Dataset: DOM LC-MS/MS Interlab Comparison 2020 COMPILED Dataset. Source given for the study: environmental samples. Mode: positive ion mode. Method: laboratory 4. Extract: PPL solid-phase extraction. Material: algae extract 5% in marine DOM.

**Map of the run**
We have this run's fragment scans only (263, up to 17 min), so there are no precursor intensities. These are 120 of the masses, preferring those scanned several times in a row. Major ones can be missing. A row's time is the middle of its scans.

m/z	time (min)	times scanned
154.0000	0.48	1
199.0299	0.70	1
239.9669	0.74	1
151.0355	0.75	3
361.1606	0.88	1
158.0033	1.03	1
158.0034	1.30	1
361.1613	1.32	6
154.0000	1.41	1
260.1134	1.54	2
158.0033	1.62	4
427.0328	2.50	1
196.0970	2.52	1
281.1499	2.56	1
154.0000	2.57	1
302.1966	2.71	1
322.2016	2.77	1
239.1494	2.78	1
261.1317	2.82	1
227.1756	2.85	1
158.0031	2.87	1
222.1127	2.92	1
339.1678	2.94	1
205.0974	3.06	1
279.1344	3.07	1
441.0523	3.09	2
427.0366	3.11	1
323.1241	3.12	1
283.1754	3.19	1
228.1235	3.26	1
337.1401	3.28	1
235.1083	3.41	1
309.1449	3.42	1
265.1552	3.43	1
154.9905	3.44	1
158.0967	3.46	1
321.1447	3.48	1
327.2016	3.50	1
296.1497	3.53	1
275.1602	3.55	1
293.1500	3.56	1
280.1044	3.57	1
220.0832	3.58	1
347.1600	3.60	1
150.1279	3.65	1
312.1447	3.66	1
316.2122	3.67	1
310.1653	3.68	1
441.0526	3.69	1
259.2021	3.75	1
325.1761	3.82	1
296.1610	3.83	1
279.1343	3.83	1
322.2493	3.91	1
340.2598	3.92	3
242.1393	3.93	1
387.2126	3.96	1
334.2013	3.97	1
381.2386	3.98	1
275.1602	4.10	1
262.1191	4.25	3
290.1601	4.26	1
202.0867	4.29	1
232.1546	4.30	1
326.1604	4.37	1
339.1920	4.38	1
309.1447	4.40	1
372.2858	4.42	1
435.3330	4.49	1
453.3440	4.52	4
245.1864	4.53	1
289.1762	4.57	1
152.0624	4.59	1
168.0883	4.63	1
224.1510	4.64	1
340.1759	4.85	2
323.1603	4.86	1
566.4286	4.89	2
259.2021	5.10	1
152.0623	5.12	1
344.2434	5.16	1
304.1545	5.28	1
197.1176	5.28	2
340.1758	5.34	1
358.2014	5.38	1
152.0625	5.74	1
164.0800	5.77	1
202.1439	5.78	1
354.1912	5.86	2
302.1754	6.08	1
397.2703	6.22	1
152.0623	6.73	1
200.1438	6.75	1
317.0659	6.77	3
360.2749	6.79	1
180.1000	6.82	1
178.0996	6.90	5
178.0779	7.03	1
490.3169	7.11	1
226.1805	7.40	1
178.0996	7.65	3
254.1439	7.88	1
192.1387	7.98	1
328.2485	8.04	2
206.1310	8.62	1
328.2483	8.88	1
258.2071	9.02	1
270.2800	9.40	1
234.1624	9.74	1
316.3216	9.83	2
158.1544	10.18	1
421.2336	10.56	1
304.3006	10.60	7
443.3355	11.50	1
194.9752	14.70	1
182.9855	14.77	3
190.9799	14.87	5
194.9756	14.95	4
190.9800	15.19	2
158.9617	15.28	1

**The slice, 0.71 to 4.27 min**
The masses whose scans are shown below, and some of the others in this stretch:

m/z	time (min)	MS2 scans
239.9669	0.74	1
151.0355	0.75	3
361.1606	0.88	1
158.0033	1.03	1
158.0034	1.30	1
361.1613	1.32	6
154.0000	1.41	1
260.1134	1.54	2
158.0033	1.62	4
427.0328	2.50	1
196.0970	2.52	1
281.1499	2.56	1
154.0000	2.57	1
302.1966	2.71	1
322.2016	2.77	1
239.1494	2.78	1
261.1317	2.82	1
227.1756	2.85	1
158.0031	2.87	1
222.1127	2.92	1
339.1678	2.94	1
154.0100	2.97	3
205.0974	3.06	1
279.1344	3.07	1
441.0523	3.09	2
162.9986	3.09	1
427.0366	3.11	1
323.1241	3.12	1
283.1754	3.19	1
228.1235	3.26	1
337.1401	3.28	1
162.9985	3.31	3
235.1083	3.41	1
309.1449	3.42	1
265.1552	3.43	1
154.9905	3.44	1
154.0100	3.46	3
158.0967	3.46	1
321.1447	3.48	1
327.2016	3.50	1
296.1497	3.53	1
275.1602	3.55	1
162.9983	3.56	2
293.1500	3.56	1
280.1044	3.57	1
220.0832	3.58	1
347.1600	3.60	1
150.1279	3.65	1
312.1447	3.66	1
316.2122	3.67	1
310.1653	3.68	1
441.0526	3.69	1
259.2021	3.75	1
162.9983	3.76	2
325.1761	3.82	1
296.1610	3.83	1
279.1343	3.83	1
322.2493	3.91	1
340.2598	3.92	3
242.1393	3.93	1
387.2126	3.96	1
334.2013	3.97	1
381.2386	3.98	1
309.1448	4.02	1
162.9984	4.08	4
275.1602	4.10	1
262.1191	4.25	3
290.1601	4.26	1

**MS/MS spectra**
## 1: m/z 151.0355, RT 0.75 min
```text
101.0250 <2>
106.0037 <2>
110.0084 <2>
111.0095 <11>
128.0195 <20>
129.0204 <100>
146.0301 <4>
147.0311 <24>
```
Probably not a sample metabolite as such: magnesium adduct ion, MgC5H7N2O2+. A better scan would help confirm this.

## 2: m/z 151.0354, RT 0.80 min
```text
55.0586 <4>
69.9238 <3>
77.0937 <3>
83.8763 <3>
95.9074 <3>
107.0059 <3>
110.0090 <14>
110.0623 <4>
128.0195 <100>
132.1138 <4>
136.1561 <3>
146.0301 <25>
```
Probably not a sample metabolite as such: magnesium adduct ion, MgC5H7N2O2+.

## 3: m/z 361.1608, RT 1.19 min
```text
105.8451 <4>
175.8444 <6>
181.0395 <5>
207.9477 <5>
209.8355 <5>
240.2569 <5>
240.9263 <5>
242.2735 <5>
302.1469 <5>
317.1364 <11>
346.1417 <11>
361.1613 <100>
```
Composition C15H25N2O8+; not identified further. A better scan would help confirm this.

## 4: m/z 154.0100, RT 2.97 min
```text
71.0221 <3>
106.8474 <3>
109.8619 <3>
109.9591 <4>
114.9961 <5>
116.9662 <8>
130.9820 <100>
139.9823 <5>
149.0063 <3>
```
Reads as inorganic or metal-containing ion.

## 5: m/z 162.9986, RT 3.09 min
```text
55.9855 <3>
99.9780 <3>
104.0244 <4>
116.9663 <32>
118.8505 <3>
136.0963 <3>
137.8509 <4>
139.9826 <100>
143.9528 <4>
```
Reads as inorganic or metal-containing ion.

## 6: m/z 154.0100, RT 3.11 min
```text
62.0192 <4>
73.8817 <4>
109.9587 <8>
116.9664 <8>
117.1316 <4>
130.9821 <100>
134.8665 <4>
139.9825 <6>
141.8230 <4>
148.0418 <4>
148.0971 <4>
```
Reads as inorganic or metal-containing ion.

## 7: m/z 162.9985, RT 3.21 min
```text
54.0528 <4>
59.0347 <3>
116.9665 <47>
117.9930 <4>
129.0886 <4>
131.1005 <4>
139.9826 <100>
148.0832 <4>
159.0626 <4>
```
Reads as inorganic or metal-containing ion. A better scan would help confirm this.

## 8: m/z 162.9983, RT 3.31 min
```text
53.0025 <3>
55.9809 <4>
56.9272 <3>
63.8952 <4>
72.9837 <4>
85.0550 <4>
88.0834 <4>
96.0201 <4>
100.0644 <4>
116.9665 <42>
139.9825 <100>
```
Reads as inorganic or metal-containing ion.

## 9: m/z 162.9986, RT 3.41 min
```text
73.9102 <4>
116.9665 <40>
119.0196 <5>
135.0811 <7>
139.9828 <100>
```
Reads as inorganic or metal-containing ion.

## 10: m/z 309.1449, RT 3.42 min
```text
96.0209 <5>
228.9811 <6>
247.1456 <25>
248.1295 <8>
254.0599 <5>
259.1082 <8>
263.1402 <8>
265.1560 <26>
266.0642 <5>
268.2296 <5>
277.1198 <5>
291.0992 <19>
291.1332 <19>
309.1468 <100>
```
Mass differences fit CH4O to 277.1198, CO2 to 265.1560, CH2O2 to 263.1402.

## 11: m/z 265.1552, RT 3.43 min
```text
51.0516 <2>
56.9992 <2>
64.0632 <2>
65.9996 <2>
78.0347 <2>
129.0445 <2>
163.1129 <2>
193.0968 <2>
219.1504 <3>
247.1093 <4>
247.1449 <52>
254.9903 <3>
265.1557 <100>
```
C14H21N2O3+; most likely C14H20N2O3 as [M+H]+. No structure assigned. A better scan would help confirm this.
Assigned peaks: 78.0347 C5H4N+; 129.0445 C8H5N2+; 193.0968 C10H13N2O2+ loss of C4H8O; 247.1449 C14H19N2O2+ loss of H2O; 265.1557 C14H21N2O3+ precursor
Possible structures for C14H20N2O3 [M+H]+ (probability): Valylphenylalanine, CC(C)C(N)C(=O)NC(Cc1ccccc1)C(=O)O (0.20); other (0.80)

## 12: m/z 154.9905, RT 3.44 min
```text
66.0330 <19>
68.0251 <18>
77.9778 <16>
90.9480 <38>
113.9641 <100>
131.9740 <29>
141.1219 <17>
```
Reads as inorganic or metal-containing ion.

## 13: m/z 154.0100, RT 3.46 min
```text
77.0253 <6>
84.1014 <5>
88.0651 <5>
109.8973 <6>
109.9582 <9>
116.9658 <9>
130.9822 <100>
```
Reads as inorganic or metal-containing ion.

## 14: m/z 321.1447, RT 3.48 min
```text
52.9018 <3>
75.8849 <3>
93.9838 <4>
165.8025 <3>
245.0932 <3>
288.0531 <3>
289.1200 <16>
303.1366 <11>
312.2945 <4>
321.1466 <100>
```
Best ion formula, uncertain: C16H21N2O5+.

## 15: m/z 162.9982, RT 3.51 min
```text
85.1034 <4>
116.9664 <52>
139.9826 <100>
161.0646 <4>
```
Reads as inorganic or metal-containing ion. A better scan would help confirm this.

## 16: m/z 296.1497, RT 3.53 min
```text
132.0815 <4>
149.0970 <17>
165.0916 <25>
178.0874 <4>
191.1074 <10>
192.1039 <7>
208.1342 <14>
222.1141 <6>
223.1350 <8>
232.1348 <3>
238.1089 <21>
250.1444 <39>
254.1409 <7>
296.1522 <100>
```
Mass differences fit CH2O2 to 250.1444. Low-mass fragments fit 165.0916 C10H13O2+, 132.0815 C9H10N+.

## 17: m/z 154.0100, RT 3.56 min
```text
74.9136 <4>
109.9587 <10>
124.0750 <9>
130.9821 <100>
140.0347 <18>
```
Reads as inorganic or metal-containing ion. A better scan would help confirm this.

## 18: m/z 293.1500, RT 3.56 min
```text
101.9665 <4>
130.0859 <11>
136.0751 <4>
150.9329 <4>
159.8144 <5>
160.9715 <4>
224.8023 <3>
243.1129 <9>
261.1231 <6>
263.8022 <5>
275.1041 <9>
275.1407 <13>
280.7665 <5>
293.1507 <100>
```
Composition C15H21N2O4+; not identified further. A better scan would help confirm this.

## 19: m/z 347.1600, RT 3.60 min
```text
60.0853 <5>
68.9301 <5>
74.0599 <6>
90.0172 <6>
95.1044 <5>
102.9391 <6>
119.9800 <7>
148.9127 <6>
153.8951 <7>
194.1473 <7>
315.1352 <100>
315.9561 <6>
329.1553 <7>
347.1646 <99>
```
Mass differences fit CH4O to 315.1352. Low-mass fragments fit 74.0599 C3H8NO+. Ranked ion formulas (unconfirmed): C18H23N2O5+ 0.28.

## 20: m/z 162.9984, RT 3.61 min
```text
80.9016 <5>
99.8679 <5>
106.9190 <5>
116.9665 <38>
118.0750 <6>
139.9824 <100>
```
Reads as inorganic or metal-containing ion.

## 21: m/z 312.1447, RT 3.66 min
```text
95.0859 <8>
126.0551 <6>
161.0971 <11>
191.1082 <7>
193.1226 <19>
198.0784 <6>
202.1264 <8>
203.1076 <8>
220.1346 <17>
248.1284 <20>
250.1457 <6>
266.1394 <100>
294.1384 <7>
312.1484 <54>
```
Mass differences fit CH2O2 to 266.1394, CH2O2 + H2O to 248.1284. Ranked ion formulas (unconfirmed): C15H22NO6+ 0.86. If right, neutral C15H21NO6, [M+H]+. If C15H22NO6+: fragment formulas: 266.1394 C14H20NO4+, 248.1284 C14H18NO3+, 203.1076 C13H15O2+, 193.1226 C12H17O2+, 161.0971 C11H13O+, 126.0551 C6H8NO2+, 95.0859 C7H11+. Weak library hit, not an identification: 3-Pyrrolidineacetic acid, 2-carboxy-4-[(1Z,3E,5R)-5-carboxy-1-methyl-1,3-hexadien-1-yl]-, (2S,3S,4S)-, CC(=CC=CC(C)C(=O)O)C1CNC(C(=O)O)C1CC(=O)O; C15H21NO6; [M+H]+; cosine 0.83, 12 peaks.

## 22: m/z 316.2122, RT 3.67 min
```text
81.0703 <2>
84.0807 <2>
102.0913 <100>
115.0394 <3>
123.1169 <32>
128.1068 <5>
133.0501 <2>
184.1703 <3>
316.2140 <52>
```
Ranked ion formulas (unconfirmed): C16H30NO5+ 0.87. If right, neutral C16H29NO5, [M+H]+. If C16H30NO5+: assigned product ions: 128.1068 C7H14NO+, 123.1169 C9H15+, 102.0913 C5H12NO+.

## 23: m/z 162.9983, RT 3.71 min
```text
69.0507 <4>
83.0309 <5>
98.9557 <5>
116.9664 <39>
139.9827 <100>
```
Reads as inorganic or metal-containing ion.

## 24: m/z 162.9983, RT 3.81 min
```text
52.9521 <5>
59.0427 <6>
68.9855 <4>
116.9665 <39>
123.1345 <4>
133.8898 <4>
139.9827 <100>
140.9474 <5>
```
Reads as inorganic or metal-containing ion.

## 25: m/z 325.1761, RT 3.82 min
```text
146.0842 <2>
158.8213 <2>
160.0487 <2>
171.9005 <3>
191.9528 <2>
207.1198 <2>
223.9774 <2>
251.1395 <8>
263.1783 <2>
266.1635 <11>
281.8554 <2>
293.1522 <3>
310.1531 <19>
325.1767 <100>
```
Best ion formula, uncertain: C16H25N2O5+. A better scan would help confirm this.
Assigned peaks: 146.0842 C9H10N2+•; 251.1395 C13H19N2O3+ loss of C3H6O2; 266.1635 C14H22N2O3+•; 310.1531 C15H22N2O5+•; 325.1767 C16H25N2O5+ precursor

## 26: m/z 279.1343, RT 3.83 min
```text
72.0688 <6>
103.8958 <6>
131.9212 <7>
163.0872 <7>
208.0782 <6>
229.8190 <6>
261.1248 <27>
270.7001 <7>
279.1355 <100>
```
Composition C14H19N2O4+; not identified further. A better scan would help confirm this.

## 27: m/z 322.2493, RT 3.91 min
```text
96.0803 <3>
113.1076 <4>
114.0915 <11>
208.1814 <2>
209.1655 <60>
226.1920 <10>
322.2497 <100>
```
Best ion formula, uncertain: C18H32N3O2+.
Assigned peaks: 96.0803 C6H10N+; 113.1076 C6H13N2+; 114.0915 C6H12NO+; 209.1655 C12H21N2O+; 226.1920 C12H24N3O+ loss of C6H8O; 322.2497 C18H32N3O2+ precursor

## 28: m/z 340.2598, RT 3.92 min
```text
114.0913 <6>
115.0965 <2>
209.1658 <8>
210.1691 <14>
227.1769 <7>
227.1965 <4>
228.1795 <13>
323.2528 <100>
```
Composition C18H34N3O3+; not identified further. A better scan would help confirm this. Much of the strong signal is not assigned to this ion.

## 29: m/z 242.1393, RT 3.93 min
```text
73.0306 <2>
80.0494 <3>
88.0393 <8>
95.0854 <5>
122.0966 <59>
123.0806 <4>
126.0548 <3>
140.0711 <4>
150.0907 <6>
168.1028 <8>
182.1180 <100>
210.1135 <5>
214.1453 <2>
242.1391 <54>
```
Tentatively C=C(C)C1CNC(C(=O)OC)C1CC(=O)OC (C12H19NO4, [M+H]+).
Assigned peaks: 88.0393 C3H6NO2+; 95.0854 C7H11+; 122.0966 C8H12N+; 150.0907 C9H12NO+ loss of C3H8O3; 168.1028 C9H14NO2+ loss of C3H6O2; 182.1180 C10H16NO2+ loss of C2H4O2; 210.1135 C11H16NO3+ loss of CH4O; 242.1391 C12H20NO4+ precursor
Possible structures for C12H19NO4 [M+H]+ (probability): C=C(C)C1CNC(C(=O)OC)C1CC(=O)OC (0.51); other (0.49)

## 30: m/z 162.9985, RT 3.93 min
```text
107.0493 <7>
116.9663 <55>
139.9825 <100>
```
Reads as inorganic or metal-containing ion. A better scan would help confirm this.

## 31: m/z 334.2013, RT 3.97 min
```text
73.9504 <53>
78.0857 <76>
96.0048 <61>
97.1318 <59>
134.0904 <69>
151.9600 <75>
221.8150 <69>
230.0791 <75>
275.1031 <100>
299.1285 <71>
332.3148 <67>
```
Best ion formula, uncertain: C19H28NO4+. Much of the strong signal is not assigned to this ion.

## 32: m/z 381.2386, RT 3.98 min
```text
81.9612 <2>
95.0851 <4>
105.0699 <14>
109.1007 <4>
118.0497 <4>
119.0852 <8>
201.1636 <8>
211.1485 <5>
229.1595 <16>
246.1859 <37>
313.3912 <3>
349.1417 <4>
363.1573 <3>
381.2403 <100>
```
Best ion formula, uncertain: C20H33N2O5+. Another ion of the same compound would help confirm this.
Assigned peaks: 95.0851 C7H11+; 105.0699 C8H9+; 109.1007 C8H13+; 118.0497 C4H8NO3+; 119.0852 C9H11+; 201.1636 C15H21+; 229.1595 C16H21O+; 246.1859 C16H24NO+; 381.2403 C20H33N2O5+ precursor

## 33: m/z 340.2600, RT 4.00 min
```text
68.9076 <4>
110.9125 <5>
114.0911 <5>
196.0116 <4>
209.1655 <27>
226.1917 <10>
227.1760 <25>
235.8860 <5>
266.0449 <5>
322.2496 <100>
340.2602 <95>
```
C18H34N3O3+; most likely C18H33N3O3 as [M+H]+. No structure assigned.
Assigned peaks: 114.0911 C6H12NO+; 209.1655 C12H21N2O+; 226.1917 C12H24N3O+; 227.1760 C12H23N2O2+; 322.2496 C18H32N3O2+ loss of H2O; 340.2602 C18H34N3O3+ precursor
Possible structures for C18H33N3O3 [M+H]+ (probability): O=C1CCCCCNC(=O)CCCCCNC(=O)CCCCCN1 (0.55); other (0.45)

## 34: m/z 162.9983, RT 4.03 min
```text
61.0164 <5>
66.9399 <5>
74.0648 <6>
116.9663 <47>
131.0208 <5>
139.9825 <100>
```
Reads as inorganic or metal-containing ion.

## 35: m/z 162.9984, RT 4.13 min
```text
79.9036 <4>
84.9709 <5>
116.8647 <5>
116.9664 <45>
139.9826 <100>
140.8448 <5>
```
Reads as inorganic or metal-containing ion.

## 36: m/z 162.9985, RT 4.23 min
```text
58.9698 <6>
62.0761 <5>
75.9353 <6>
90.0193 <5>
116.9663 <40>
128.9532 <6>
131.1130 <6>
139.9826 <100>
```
Reads as inorganic or metal-containing ion.

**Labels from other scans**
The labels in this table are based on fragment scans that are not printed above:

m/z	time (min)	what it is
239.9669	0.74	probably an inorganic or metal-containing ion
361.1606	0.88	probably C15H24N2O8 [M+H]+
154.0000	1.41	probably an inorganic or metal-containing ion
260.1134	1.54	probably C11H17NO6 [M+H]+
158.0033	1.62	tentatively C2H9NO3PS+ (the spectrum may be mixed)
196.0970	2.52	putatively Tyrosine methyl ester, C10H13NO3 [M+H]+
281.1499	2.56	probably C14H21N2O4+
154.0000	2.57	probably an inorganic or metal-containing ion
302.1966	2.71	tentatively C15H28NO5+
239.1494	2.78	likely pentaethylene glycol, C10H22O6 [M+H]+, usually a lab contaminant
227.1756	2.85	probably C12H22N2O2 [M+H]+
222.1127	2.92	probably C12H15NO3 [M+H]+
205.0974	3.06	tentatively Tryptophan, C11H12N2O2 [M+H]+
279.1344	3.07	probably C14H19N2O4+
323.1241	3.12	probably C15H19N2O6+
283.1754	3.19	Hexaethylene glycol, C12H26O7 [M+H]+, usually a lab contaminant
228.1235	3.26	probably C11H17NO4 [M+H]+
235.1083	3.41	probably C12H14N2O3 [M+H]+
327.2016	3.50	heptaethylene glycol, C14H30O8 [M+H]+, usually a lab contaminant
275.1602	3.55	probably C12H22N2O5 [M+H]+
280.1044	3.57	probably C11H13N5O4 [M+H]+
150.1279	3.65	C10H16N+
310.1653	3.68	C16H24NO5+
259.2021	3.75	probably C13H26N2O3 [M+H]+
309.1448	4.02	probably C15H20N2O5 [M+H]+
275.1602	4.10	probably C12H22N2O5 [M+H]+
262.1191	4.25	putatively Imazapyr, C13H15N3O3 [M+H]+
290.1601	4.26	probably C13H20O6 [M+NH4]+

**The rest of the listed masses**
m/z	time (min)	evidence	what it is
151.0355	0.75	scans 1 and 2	probably a magnesium adduct ion
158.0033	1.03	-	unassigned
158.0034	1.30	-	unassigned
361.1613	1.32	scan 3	probably C15H25N2O8+
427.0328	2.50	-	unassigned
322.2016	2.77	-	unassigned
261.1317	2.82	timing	probably [M+Na]+ of the molecule that gives 239.1494 (likely pentaethylene glycol), usually a lab contaminant
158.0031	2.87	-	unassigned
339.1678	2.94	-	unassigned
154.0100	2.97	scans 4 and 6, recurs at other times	probably an inorganic or metal-containing ion (perhaps background, or a peak's tail)
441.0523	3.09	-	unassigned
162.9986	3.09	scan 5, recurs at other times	probably an inorganic or metal-containing ion (perhaps background, or a peak's tail)
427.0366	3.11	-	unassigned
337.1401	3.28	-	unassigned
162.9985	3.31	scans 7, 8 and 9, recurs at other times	probably an inorganic or metal-containing ion (perhaps background, or a peak's tail)
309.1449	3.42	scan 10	unassigned
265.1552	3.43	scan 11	probably C14H20N2O3 [M+H]+
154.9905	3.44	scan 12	probably an inorganic or metal-containing ion
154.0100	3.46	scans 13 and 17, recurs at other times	probably an inorganic or metal-containing ion (perhaps background, or a peak's tail)
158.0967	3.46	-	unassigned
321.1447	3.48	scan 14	tentatively C16H21N2O5+
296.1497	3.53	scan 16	unassigned
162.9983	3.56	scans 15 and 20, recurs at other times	probably an inorganic or metal-containing ion (perhaps background, or a peak's tail)
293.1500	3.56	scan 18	probably C15H21N2O4+
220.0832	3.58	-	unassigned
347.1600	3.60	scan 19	unassigned
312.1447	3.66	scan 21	unassigned
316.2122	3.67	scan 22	unassigned
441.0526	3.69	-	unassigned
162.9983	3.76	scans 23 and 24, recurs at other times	probably an inorganic or metal-containing ion (perhaps background, or a peak's tail)
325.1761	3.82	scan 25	tentatively C16H25N2O5+
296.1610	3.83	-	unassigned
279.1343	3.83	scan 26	probably C14H19N2O4+
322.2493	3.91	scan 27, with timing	probably [M+H-H2O]+ of the molecule that gives 340.2598 (C18H33N3O3)
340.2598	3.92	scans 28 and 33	probably C18H33N3O3 [M+H]+
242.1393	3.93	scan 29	tentatively C=C(C)C1CNC(C(=O)OC)C1CC(=O)OC, C12H19NO4 [M+H]+
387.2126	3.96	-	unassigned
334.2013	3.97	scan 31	tentatively C19H28NO4+ (the spectrum may be mixed)
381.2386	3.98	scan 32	tentatively C20H33N2O5+
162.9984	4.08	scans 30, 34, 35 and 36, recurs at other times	probably an inorganic or metal-containing ion (perhaps background, or a peak's tail)

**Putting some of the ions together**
- At 2.78 min, 2 masses probably come from one molecule, likely pentaethylene glycol (C10H22O6), usually a lab contaminant: 239.1494 [M+H]+ and 261.1317 [M+Na]+.
- At 3.92 min, 2 masses probably come from one molecule, C18H33N3O3: 340.2598 [M+H]+ and 322.2493 [M+H-H2O]+.